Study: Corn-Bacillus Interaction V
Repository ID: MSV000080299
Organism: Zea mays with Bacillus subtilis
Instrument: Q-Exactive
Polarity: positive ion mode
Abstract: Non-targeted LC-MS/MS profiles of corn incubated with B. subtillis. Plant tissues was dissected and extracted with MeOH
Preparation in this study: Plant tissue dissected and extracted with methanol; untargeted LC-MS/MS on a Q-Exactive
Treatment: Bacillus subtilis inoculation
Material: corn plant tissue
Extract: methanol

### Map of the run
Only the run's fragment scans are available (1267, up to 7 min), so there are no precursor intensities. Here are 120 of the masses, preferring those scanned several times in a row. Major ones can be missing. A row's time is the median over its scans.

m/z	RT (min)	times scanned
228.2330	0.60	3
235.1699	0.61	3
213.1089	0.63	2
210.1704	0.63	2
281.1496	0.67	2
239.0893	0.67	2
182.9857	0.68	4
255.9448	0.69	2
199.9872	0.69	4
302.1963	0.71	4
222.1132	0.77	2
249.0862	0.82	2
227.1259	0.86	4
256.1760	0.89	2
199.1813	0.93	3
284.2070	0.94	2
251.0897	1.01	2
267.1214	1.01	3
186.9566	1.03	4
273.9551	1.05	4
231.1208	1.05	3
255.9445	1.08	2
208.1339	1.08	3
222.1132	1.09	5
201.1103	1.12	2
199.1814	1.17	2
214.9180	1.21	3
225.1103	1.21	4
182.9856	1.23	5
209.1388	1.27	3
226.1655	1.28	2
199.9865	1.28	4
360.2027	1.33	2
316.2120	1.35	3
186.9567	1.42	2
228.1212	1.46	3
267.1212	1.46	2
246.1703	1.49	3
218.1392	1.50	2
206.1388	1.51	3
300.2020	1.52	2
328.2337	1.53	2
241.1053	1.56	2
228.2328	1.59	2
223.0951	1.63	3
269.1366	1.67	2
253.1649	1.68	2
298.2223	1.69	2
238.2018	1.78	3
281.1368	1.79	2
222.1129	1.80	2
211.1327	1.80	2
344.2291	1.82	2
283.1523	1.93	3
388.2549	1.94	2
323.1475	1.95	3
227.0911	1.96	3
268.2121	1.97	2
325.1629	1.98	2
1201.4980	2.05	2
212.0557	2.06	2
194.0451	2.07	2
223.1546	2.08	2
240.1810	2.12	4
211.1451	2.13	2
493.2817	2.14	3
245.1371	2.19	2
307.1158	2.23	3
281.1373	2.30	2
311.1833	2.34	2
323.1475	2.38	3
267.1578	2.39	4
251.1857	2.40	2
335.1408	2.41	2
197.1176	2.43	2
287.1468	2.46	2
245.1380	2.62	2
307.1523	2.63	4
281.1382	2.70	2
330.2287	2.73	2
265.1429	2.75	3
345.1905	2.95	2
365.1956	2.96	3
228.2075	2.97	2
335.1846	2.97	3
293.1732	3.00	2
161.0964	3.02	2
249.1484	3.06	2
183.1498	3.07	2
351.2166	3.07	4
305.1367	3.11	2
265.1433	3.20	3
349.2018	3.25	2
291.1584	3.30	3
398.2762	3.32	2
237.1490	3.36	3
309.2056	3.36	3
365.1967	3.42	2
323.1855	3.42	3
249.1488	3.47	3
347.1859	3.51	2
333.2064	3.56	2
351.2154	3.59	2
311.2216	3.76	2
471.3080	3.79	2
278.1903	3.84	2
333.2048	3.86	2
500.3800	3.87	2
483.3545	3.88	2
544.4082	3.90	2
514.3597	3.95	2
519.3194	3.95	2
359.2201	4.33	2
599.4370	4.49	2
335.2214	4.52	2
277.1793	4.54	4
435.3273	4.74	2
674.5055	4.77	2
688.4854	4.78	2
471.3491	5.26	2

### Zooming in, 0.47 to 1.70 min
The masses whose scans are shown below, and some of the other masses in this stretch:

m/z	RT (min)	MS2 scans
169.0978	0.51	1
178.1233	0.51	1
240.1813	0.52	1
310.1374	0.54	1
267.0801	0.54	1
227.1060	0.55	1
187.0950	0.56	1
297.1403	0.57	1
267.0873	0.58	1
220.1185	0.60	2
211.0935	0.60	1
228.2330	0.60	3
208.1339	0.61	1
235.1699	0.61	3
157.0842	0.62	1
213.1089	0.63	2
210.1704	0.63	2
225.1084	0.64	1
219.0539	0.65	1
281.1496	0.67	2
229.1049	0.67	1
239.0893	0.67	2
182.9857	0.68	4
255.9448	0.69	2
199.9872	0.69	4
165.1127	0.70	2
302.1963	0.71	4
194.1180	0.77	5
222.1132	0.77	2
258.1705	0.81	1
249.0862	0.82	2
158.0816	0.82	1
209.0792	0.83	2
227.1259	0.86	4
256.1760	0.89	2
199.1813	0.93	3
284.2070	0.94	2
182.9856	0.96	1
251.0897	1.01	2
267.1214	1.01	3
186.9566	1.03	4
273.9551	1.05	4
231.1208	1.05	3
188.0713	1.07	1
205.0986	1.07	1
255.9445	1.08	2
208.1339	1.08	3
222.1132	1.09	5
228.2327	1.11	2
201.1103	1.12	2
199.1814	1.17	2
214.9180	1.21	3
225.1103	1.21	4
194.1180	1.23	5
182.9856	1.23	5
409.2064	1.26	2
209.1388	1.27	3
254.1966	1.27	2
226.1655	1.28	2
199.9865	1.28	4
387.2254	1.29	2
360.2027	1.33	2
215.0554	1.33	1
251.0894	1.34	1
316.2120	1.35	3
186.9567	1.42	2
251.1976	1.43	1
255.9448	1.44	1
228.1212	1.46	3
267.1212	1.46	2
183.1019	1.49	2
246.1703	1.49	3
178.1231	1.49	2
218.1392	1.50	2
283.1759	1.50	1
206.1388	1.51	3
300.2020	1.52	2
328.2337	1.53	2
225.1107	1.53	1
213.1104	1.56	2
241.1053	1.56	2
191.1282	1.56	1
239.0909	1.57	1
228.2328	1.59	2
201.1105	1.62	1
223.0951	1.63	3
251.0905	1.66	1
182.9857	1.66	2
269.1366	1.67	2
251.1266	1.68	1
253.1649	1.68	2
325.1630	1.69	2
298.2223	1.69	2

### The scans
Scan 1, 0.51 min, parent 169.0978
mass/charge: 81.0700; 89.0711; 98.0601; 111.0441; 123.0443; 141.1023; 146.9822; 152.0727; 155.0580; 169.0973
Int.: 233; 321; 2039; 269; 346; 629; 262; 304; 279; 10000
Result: Ion C8H13N2O2+, likely [M+H]+ of C8H12N2O2; structure open. (p = 0.75).
Peak formulas, by exact mass: 81.0700 C6H9+ (loss of C2H4N2O2); 89.0711 C3H9N2O+ (loss of C5H4O); 98.0601 C5H8NO+ (loss of C3H5NO); 111.0441 C6H7O2+ (loss of C2H6N2); 123.0443 C7H7O2+ (loss of CH6N2); 141.1023 C7H13N2O+ (loss of CO); 169.0973 precursor

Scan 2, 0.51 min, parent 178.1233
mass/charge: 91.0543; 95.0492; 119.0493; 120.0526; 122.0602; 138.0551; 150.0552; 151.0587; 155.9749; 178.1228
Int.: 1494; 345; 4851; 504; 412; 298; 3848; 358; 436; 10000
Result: The ion is C11H16NO+. (p = 0.96).
Peak formulas, by exact mass: 91.0543 C7H7+ (loss of C4H9NO); 95.0492 C6H7O+ (loss of C5H9N); 119.0493 C8H7O+ (loss of C3H9N); 122.0602 C7H8NO+ (loss of C4H8); 178.1228 precursor

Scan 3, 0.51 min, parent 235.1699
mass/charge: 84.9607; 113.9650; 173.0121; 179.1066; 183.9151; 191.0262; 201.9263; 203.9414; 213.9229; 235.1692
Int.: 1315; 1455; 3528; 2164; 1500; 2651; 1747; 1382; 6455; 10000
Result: Tentative composition C15H23O2+. A better scan would help confirm this. Some main peaks are unassigned, so the spectrum may be mixed.

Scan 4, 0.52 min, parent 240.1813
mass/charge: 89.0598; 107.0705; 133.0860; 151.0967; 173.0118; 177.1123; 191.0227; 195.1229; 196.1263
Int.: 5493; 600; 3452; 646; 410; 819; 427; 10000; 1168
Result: Likely 3,6,9,12-Tetraoxatetradecan-1-ol, CCOCCOCCOCCOCCO (C10H22O5, [M+NH4]+). (p = 0.73). Likely class: Organooxygen compounds.
Peak formulas, by exact mass: 89.0598 C4H9O2+; 107.0705 C4H11O3+; 151.0967 C6H15O4+ (loss of C4H11NO); 177.1123 C8H17O4+; 195.1229 C8H19O5+ (loss of C2H7N)
Chance of each structure for C10H22O5 [M+NH4]+: 3,6,9,12-Tetraoxatetradecan-1-ol, CCOCCOCCOCCOCCO, p=73%; other, p=27%

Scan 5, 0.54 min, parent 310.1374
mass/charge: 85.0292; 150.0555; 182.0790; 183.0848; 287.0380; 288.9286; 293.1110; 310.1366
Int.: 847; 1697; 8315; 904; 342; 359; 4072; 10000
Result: Losses from the precursor: NH3 to 293.1110. Ranked ion formulas (unconfirmed): C12H21N3NaO5+, score 0.51. If right, neutral C12H21N3O5, [M+Na]+. Assuming C12H21N3NaO5+: assigned ions: 293.1110 C12H18N2NaO5+, 182.0790 C7H13NNaO3+, 150.0555 C8H8NO2+, 85.0292 C4H5O2+. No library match.

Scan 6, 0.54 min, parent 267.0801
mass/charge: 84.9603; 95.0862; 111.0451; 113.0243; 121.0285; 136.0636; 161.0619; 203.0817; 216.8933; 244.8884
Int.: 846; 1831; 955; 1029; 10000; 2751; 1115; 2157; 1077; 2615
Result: Tentative composition C12H15N2O3S+. (p = 0.63).
Peak formulas, by exact mass: 95.0862 C7H11+; 111.0451 C6H7O2+; 113.0243 C5H5O3+; 121.0285 C7H5O2+; 136.0636 C7H8N2O+•; 203.0817 C11H11N2O2+ (loss of CH4OS)
Chance of each structure for C12H14N2O3S [M+H]+: CCOC(=O)C1=C(C)NC(=S)NC1c1ccco1, p=10%; other, p=90%

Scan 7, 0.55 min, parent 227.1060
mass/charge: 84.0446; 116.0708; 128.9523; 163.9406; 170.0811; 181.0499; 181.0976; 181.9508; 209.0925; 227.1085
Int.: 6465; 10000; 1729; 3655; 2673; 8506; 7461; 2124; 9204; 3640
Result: No formula scored well. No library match.

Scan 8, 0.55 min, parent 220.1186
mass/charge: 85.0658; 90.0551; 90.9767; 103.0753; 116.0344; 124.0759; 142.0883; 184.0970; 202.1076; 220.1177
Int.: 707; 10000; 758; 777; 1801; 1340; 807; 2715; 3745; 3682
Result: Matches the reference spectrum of pantothenic acid. Formula C9H17NO5, ion [M+H]+, structure CC(C)(CO)C(O)C(=O)NCCC(=O)O. Belongs to Organic oxygen compounds / Organooxygen compounds.
Peak formulas, by exact mass: 85.0658 C5H9O+; 90.0551 C3H8NO2+; 103.0753 C5H11O2+; 116.0344 C4H6NO3+; 124.0759 C7H10NO+; 184.0970 C9H14NO3+ (loss of 2 H2O); 202.1076 C9H16NO4+ (loss of H2O); 220.1177 precursor

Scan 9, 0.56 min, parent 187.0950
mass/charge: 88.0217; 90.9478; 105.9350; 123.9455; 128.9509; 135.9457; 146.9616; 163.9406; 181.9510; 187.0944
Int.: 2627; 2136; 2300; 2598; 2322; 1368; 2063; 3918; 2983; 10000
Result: Reads as inorganic or metal-containing ion. (p = 0.80)

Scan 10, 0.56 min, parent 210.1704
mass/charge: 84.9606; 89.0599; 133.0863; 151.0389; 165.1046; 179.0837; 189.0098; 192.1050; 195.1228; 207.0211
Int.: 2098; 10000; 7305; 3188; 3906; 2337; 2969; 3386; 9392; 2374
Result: No formula scored well. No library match.

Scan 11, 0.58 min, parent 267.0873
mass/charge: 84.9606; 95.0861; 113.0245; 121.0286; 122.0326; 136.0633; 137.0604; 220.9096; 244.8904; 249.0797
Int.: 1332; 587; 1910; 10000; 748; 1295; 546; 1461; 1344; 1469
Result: Ion C13H15O6+, likely [M+H]+ of C13H14O6; structure open. (p = 0.78).
Peak formulas, by exact mass: 95.0861 C7H11+; 121.0286 C7H5O2+; 137.0604 C8H9O2+

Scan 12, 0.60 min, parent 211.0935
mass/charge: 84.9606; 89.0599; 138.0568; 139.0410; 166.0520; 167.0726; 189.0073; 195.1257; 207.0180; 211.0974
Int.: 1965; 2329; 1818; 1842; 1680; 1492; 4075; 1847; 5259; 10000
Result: Small ions: 89.0599 C4H9O2+. Commonly read as 89.0599 (polyethylene glycol unit), though other structures fit. No formula scored well. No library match.

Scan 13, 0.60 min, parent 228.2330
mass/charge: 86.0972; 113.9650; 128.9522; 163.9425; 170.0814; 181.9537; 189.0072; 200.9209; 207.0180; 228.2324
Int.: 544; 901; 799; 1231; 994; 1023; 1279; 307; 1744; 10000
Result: Tentative composition C14H30NO+. A better scan would help confirm this.

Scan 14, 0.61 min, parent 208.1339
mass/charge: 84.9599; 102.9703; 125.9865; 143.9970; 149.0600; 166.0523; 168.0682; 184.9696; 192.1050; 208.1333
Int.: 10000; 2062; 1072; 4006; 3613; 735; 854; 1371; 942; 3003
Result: Tentative composition C12H18NO2+. Some main peaks are unassigned, so the spectrum may be mixed.

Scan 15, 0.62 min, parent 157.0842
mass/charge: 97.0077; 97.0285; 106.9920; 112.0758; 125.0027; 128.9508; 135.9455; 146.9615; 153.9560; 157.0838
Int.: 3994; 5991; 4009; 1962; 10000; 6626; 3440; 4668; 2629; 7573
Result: Tentative composition C6H14NaO3+. The call may need more than this one scan. Some main peaks are unassigned, so the spectrum may be mixed.

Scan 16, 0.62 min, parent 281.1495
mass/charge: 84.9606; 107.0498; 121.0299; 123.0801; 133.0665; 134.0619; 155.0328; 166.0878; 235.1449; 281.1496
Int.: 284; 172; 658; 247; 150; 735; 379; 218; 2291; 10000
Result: Ion C14H21N2O4+, likely [M+H]+ of C14H20N2O4; structure open. A better scan would help confirm this. (p = 0.70).
Peak formulas, by exact mass: 107.0498 C7H7O+; 123.0801 C8H11O+; 235.1449 C13H19N2O2+ (loss of CH2O2); 281.1496 precursor

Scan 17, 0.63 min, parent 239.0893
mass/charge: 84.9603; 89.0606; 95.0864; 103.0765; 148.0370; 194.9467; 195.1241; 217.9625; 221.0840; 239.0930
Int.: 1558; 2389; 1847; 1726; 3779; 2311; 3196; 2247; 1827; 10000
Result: Small ions: 95.0864 C7H11+. No formula scored well. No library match.

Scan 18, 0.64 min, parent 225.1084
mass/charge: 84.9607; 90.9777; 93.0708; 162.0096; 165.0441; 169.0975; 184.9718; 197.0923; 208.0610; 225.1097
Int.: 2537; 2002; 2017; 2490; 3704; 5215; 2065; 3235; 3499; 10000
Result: No formula scored well. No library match.

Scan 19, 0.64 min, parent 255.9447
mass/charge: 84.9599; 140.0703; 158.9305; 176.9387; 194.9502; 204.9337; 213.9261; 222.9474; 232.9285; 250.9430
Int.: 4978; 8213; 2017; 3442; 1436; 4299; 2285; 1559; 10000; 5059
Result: Reads as inorganic or metal-containing ion. (p = 0.80)

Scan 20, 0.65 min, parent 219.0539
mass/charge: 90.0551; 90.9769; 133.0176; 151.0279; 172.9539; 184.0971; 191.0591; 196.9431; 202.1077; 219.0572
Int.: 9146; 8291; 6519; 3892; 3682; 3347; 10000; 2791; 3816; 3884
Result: Losses from the precursor: CO to 191.0591. Small ions: 90.0551 C3H8NO2+. No formula scored well. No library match.

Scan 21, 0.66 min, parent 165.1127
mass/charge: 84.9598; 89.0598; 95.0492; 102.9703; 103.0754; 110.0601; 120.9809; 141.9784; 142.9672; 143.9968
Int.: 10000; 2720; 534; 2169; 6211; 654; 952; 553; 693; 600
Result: The ion is C7H17O4+. Some main peaks are unassigned, so the spectrum may be mixed.

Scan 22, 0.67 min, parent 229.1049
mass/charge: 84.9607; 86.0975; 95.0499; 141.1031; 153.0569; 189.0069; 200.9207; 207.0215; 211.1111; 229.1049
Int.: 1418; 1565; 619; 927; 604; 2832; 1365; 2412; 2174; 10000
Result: No formula scored well. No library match.

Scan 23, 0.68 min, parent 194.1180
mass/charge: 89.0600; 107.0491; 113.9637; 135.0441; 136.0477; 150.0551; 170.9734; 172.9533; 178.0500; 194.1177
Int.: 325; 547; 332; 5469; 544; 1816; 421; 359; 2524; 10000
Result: The ion is C11H16NO2+. (p = 0.98).
Peak formulas, by exact mass: 107.0491 C7H7O+ (loss of C4H9NO); 135.0441 C8H7O2+ (loss of C3H9N); 150.0551 C8H8NO2+ (loss of C3H8); 194.1177 precursor

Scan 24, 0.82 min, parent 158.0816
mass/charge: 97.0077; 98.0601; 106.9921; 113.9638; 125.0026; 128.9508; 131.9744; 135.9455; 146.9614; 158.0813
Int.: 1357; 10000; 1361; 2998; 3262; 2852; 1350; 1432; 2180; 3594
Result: Ion C7H12NO3+, likely [M+H]+ of C7H11NO3; structure open. Some main peaks are unassigned, so the spectrum may be mixed.

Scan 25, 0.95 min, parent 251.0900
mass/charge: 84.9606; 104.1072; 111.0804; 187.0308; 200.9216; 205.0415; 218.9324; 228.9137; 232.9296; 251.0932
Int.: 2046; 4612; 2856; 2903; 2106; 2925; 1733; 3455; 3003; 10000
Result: Small ions: 104.1072 C5H14NO+. Commonly read as 104.1072 (choline), though other structures fit. No formula scored well. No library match.

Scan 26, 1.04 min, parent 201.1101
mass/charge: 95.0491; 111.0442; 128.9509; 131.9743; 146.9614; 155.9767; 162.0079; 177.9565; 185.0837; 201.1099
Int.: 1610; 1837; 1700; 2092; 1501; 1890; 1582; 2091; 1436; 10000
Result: No formula scored well. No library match.

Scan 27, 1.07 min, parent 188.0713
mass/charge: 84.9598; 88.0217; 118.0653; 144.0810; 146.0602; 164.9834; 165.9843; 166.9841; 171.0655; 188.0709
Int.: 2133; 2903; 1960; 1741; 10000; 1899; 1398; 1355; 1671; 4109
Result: The ion is C11H10NO2+. (p = 0.99).
Peak formulas, by exact mass: 118.0653 C8H8N+ (loss of C3H2O2); 144.0810 C10H10N+ (loss of CO2); 146.0602 C9H8NO+ (loss of C2H2O); 188.0709 precursor

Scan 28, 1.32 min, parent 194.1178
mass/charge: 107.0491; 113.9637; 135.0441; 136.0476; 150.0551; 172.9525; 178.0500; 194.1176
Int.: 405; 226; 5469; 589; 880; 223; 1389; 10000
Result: The ion is C11H16NO2+. (p = 0.98).
Peak formulas, by exact mass: 107.0491 C7H7O+ (loss of C4H9NO); 135.0441 C8H7O2+ (loss of C3H9N); 150.0551 C8H8NO2+ (loss of C3H8); 194.1176 precursor

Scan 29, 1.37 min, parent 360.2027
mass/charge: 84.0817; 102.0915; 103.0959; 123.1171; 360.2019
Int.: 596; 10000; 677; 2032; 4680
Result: Ion C17H30NO7+, likely [M+H]+ of C17H29NO7; structure open. (p = 0.92).
Peak formulas, by exact mass: 84.0817 C5H10N+; 102.0915 C5H12NO+; 123.1171 C9H15+; 360.2019 precursor
Chance of each structure for C17H29NO7 [M+H]+: CC1(C)CC(OC(=O)CC(CC(=O)O)C(=O)O)CC(C)(C)N1CCO (in silico), p=13%; other, p=87%

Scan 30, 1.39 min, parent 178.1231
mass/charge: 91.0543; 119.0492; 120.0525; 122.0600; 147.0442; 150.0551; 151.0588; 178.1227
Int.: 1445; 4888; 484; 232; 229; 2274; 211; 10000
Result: The ion is C11H16NO+. (p = 0.96).
Peak formulas, by exact mass: 91.0543 C7H7+ (loss of C4H9NO); 119.0492 C8H7O+ (loss of C3H9N); 122.0600 C7H8NO+ (loss of C4H8); 178.1227 precursor

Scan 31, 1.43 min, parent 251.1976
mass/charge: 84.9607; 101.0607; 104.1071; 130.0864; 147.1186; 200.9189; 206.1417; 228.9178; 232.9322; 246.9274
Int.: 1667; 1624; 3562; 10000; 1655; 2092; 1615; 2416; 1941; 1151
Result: Small ions: 104.1071 C5H14NO+. Commonly read as 104.1071 (choline), though other structures fit. No formula scored well. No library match.

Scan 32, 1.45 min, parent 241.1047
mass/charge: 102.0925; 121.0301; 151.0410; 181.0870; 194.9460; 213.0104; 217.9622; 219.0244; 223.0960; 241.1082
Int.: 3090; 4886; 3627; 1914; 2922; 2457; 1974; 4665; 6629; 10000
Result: No formula scored well. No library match.

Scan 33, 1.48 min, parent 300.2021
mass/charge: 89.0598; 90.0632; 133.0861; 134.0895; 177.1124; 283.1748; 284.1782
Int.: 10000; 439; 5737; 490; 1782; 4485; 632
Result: C12H26O7, seen as [M+NH4]+; assigned to Hexaethylene glycol, OCCOCCOCCOCCOCCOCCO. (p = 0.94). Likely class: Organooxygen compounds.
Peak formulas, by exact mass: 89.0598 C4H9O2+; 133.0861 C6H13O3+; 283.1748 C12H27O7+ (loss of NH3)
Chance of each structure for C12H26O7 [M+NH4]+: Hexaethylene glycol, OCCOCCOCCOCCOCCOCCO, p=94%; other, p=6%

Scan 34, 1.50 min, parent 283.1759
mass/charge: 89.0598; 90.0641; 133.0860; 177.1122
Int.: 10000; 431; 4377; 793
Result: Appears at about the same time as scan 33, and the two masses fit one molecule, C12H26O7, as [M+NH4]+ there and [M+H]+ here. Hexaethylene glycol, C12H26O7, [M+H]+, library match (level 2). SMILES OCCOCCOCCOCCOCCOCCO. (Organooxygen compounds).
Peak formulas, by exact mass: 89.0598 C4H9O2+; 133.0860 C6H13O3+; 177.1122 C8H17O4+

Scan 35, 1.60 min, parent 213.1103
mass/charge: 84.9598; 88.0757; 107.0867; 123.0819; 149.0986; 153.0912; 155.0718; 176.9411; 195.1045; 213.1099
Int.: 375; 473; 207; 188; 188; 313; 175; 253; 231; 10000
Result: Small ions: 88.0757 C4H10NO+. No formula scored well. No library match.

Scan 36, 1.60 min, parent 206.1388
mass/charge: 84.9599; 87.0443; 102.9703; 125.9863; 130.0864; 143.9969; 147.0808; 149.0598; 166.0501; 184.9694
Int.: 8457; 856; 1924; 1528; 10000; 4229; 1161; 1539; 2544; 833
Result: Tentative composition C9H20NO4+. The call may need more than this one scan. Some main peaks are unassigned, so the spectrum may be mixed.

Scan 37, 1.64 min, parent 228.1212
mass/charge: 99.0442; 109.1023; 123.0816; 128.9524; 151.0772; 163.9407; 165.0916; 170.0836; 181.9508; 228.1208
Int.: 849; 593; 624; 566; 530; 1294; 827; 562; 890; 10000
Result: Small ions: 99.0442 C5H7O2+. No formula scored well. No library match.

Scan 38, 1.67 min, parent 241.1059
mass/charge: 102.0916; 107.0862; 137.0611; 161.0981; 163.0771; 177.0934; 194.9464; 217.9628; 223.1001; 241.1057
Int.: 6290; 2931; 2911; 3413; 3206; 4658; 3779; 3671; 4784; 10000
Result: Small ions: 107.0862 C8H11+, 102.0916 C5H12NO+. No formula scored well. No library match.

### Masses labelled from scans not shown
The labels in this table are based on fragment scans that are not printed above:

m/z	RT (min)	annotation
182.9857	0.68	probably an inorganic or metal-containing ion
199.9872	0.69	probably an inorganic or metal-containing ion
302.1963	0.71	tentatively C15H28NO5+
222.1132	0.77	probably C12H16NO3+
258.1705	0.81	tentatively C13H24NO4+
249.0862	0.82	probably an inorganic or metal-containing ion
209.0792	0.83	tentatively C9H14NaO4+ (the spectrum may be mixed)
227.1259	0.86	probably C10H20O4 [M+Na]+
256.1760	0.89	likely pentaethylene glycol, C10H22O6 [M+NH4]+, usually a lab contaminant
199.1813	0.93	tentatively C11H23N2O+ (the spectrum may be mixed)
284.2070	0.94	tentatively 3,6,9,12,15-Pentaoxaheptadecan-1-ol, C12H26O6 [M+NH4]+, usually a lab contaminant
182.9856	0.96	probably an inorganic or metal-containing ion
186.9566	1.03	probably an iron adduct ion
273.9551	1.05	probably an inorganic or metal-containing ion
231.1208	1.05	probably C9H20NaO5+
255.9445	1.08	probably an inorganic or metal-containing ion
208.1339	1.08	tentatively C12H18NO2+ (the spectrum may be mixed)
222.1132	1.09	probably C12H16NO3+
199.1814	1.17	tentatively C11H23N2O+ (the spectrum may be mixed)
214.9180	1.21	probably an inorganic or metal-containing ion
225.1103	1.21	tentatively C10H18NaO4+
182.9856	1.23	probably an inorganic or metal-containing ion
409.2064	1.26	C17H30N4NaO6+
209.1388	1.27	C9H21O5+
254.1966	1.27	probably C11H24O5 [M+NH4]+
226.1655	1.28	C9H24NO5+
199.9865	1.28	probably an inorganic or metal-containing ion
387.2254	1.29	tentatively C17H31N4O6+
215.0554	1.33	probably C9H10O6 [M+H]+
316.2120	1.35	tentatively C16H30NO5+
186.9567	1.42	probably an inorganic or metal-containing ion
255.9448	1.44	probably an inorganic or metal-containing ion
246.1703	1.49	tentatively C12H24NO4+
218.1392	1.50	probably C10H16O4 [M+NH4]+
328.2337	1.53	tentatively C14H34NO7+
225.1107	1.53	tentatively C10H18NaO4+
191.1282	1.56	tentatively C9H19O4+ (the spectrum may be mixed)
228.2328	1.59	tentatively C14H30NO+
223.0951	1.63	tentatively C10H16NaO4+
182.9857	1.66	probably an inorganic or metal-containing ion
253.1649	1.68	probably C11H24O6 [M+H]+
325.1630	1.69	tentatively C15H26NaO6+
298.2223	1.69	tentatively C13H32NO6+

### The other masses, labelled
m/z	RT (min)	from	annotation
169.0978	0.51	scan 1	probably C8H12N2O2 [M+H]+
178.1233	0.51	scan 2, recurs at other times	C11H16NO+ (perhaps background, or a peak's tail)
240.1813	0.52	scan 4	likely 3,6,9,12-Tetraoxatetradecan-1-ol, C10H22O5 [M+NH4]+, usually a lab contaminant
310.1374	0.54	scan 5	unassigned
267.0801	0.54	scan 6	tentatively C12H15N2O3S+
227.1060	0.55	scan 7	unassigned
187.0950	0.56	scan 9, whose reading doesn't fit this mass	unassigned
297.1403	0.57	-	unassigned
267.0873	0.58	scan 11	probably C13H14O6 [M+H]+
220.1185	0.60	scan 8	putatively pantothenic acid, C9H17NO5 [M+H]+
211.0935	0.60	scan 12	unassigned
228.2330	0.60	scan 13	tentatively C14H30NO+
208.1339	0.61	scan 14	tentatively C12H18NO2+ (the spectrum may be mixed)
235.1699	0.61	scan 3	tentatively C15H23O2+ (the spectrum may be mixed)
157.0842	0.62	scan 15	tentatively C6H14NaO3+ (the spectrum may be mixed)
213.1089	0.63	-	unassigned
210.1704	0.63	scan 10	unassigned
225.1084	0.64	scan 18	unassigned
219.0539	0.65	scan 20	unassigned
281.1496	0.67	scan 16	probably C14H20N2O4 [M+H]+
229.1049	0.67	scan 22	unassigned
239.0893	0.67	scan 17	unassigned
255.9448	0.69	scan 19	probably an inorganic or metal-containing ion
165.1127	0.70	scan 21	probably C7H17O4+ (the spectrum may be mixed)
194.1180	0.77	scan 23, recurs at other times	C11H16NO2+ (perhaps background, or a peak's tail)
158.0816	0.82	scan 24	probably C7H11NO3 [M+H]+ (the spectrum may be mixed)
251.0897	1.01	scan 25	unassigned
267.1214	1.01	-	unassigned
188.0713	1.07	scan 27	C11H10NO2+
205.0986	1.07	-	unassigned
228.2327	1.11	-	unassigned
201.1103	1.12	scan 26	unassigned
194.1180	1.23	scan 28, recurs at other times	C11H16NO2+ (perhaps background, or a peak's tail)
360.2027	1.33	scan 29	probably C17H29NO7 [M+H]+
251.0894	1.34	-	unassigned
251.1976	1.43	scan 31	unassigned
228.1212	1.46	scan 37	unassigned
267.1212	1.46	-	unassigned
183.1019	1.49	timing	probably [M+H-H2O]+ of the molecule that gives 218.1392 (C10H16O4)
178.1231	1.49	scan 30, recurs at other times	C11H16NO+ (perhaps background, or a peak's tail)
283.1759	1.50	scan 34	putatively Hexaethylene glycol, C12H26O7 [M+H]+, usually a lab contaminant
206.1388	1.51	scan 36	tentatively C9H20NO4+ (the spectrum may be mixed)
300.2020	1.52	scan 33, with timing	probably [M+NH4]+ of the molecule that gives 283.1759 (putatively Hexaethylene glycol), usually a lab contaminant
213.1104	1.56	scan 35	unassigned
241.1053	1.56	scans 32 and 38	unassigned
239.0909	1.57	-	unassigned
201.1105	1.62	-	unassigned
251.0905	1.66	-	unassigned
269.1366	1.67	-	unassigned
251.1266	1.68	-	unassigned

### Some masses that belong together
- At 1.50 min, 2 masses probably come from one molecule, C10H16O4: 218.1392 [M+NH4]+ and 183.1019 [M+H-H2O]+.
- At 1.50 min, 2 masses probably come from one molecule, putatively Hexaethylene glycol (C12H26O7), usually a lab contaminant: 283.1759 [M+H]+ and 300.2020 [M+NH4]+.